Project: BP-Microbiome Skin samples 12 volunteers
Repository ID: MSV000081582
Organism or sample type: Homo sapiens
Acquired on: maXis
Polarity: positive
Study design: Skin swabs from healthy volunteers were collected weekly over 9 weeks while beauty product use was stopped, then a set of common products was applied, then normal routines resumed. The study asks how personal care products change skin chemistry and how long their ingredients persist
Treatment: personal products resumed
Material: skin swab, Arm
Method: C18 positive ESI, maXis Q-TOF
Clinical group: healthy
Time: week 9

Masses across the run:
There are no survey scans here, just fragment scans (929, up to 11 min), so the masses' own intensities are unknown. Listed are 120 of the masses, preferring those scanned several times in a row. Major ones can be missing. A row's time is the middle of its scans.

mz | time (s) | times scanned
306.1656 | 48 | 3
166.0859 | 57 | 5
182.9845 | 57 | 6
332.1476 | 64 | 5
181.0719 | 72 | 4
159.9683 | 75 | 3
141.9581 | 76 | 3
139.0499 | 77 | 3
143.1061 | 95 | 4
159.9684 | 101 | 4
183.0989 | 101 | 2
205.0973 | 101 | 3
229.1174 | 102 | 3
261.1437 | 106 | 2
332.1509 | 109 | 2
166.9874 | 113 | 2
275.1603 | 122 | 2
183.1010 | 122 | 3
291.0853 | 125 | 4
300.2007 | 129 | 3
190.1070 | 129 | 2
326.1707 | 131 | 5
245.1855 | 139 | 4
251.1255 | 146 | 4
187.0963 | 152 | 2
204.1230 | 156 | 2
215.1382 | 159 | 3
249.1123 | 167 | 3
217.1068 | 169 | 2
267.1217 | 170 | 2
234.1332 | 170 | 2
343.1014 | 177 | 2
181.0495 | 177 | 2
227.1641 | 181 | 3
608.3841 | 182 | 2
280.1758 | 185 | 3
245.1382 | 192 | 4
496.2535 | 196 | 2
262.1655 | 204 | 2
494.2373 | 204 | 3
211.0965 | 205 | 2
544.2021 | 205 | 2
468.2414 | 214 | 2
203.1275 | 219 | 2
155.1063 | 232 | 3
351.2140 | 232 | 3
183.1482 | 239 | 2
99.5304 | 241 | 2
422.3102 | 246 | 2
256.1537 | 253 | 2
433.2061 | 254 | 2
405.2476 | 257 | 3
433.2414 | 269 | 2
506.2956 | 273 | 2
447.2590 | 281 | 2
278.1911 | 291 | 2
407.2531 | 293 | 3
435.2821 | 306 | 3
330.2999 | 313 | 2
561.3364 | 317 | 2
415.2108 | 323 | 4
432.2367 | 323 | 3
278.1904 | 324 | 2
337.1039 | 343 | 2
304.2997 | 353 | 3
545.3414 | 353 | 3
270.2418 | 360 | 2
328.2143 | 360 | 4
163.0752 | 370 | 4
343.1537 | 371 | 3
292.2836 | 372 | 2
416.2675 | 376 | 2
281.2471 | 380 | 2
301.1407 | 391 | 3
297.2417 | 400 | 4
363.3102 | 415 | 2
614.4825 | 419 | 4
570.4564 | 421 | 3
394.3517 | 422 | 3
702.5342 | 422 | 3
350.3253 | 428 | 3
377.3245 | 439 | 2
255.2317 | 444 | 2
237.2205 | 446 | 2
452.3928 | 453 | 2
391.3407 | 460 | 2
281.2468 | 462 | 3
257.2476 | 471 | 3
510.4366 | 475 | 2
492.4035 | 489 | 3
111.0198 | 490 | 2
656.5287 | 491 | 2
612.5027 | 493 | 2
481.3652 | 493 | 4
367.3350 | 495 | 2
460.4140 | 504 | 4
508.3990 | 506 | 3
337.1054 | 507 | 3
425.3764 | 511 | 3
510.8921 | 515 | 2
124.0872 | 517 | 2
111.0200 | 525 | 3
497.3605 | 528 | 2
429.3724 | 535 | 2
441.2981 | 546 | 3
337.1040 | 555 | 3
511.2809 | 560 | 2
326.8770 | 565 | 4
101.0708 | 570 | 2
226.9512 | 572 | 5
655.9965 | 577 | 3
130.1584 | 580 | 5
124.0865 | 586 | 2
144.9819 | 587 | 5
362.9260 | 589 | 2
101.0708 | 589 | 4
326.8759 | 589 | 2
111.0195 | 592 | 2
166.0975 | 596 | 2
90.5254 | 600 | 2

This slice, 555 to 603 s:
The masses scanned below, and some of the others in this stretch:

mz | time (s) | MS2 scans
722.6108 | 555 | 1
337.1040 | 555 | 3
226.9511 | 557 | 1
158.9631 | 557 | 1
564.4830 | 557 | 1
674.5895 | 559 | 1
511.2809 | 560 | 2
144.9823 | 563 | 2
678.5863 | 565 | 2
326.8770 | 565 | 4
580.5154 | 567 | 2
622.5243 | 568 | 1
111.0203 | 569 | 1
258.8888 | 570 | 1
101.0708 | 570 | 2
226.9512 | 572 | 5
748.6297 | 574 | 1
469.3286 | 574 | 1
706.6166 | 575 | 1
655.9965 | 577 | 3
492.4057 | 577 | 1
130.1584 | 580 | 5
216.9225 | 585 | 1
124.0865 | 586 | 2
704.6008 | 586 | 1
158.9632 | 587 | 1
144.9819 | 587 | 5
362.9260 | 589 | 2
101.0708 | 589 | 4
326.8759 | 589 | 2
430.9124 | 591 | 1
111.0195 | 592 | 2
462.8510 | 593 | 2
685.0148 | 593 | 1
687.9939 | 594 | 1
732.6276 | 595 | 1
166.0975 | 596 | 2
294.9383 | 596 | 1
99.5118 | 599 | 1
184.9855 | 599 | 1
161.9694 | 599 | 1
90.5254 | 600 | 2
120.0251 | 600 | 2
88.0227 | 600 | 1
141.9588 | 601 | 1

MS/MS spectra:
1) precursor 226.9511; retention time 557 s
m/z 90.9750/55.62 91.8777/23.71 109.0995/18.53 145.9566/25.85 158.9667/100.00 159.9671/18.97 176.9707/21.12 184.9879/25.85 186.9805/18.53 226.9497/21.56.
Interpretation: Likely salt cluster ion. A better scan would help confirm this.

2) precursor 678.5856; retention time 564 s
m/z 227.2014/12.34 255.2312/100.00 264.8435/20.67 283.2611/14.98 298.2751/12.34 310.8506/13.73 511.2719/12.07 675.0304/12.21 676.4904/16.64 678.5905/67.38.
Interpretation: Candidate ion formulas, none certain: C45H76NO3+, score 0.09.

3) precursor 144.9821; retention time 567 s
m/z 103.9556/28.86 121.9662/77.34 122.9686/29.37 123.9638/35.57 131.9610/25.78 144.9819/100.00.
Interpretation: Likely inorganic or metal-containing ion.

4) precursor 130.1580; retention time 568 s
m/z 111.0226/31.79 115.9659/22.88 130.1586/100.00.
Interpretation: Tentative composition C8H20N+.

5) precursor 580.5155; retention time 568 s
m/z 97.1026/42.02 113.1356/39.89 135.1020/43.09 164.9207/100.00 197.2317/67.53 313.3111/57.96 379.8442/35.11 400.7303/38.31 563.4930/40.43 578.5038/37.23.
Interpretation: Ion formula C32H70NO7+; adduct and structure open. A better scan would help confirm this. Some main peaks are unassigned, so the spectrum may be mixed.

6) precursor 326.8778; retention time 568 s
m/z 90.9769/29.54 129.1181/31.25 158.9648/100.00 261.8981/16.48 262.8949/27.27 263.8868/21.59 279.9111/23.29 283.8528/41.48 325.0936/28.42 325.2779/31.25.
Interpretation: Likely inorganic or metal-containing ion. A better scan would help confirm this.

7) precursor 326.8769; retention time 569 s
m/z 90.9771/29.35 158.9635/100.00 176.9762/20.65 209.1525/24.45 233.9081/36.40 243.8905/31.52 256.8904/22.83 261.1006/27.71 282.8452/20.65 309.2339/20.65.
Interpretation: Likely inorganic or metal-containing ion. A better scan would help confirm this.

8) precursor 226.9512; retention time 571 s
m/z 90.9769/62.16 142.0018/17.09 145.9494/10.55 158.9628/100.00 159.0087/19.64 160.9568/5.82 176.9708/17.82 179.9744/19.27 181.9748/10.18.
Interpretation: Likely salt cluster ion.

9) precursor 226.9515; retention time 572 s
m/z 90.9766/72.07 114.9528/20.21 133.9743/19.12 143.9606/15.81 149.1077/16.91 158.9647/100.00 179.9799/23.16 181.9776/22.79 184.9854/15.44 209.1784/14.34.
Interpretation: Likely salt cluster ion. A better scan would help confirm this.

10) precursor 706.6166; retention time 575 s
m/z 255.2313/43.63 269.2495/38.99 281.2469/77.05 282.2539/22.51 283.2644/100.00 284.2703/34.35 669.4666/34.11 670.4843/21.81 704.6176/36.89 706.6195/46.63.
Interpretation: Candidate ion formulas, none certain: C40H84NO8+, score 0.16; C47H80NO3+, score 0.12.

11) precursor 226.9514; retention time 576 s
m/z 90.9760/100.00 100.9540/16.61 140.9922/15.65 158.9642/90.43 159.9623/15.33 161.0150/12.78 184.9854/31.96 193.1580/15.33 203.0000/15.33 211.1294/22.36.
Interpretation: Likely salt cluster ion. A better scan would help confirm this.

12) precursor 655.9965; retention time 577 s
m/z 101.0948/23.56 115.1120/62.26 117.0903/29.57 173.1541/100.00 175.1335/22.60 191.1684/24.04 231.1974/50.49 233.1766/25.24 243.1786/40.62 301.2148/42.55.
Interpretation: No annotation.

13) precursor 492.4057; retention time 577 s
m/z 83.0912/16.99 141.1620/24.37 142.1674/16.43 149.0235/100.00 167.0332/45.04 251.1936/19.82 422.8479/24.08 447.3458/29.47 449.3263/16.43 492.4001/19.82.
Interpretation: Tentative composition C30H54NO4+. Some main peaks are unassigned, so the spectrum may be mixed.

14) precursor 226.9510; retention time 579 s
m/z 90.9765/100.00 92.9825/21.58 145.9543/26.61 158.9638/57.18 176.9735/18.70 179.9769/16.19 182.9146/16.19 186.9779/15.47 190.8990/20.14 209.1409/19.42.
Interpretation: Likely salt cluster ion. A better scan would help confirm this.

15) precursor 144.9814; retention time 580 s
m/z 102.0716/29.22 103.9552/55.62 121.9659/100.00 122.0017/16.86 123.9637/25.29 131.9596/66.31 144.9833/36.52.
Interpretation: Likely inorganic or metal-containing ion.

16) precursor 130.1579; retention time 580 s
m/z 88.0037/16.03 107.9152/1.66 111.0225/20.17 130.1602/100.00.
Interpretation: Tentative composition C8H20N+. A better scan would help confirm this.

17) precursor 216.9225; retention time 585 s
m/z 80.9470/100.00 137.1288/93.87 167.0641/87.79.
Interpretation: Reads as salt cluster ion (C2O2ClF3Na3+). A better scan would help confirm this.

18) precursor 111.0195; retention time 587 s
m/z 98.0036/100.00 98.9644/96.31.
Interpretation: Tentative composition C2H8O3P+. A better scan would help confirm this.

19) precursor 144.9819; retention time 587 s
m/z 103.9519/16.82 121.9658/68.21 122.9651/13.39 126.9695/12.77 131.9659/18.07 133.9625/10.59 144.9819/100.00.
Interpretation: Tentative composition C5H2N2NaS+. A better scan would help confirm this. Some main peaks are unassigned, so the spectrum may be mixed.

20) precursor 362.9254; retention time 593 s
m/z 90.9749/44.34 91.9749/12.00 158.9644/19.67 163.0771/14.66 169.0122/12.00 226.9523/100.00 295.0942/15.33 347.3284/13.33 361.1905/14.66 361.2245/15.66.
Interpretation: Likely salt cluster ion.

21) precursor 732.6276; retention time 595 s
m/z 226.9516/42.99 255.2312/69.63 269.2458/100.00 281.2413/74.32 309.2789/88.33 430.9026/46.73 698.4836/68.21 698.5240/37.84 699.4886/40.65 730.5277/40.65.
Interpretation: Candidate ion formulas, none certain: C42H87NO6P+, score 0.08.

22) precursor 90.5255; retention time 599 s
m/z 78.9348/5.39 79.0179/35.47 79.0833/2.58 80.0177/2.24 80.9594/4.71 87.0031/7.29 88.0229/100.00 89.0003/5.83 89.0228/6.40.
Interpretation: No annotation.

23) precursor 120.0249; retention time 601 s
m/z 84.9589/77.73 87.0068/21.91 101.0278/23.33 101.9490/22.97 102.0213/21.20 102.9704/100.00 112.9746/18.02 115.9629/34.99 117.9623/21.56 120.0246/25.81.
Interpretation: Likely inorganic or metal-containing ion.

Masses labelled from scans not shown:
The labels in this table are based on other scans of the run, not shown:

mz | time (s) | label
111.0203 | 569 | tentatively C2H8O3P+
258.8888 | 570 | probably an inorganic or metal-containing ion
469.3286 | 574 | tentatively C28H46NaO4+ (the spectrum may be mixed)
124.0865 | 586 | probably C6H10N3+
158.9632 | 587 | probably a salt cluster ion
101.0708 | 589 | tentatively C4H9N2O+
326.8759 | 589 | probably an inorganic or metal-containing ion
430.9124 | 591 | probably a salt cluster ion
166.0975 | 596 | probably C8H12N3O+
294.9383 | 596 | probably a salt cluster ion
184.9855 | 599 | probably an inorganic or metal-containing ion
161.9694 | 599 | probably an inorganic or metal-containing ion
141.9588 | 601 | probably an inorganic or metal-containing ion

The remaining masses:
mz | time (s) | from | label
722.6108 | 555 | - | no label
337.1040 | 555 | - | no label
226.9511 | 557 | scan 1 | probably a salt cluster ion
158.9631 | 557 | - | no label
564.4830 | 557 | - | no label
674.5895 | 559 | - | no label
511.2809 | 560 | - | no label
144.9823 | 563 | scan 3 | probably an inorganic or metal-containing ion
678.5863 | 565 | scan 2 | no label
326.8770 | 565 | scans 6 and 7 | probably an inorganic or metal-containing ion
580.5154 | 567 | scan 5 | probably C32H70NO7+ (the spectrum may be mixed)
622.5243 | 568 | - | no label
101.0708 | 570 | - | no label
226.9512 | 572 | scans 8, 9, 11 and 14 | probably a salt cluster ion
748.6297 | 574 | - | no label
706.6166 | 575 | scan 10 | no label
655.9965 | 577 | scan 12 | no label
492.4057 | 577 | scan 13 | tentatively C30H54NO4+ (the spectrum may be mixed)
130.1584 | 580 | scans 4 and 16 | tentatively C8H20N+
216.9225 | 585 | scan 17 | probably a salt cluster ion
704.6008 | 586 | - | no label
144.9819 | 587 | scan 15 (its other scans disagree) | probably an inorganic or metal-containing ion
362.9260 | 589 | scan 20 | probably a salt cluster ion
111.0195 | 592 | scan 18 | tentatively C2H8O3P+
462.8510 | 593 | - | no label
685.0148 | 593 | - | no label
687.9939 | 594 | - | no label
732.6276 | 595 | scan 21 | no label
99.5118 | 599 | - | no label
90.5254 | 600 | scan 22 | no label
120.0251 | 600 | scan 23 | probably an inorganic or metal-containing ion
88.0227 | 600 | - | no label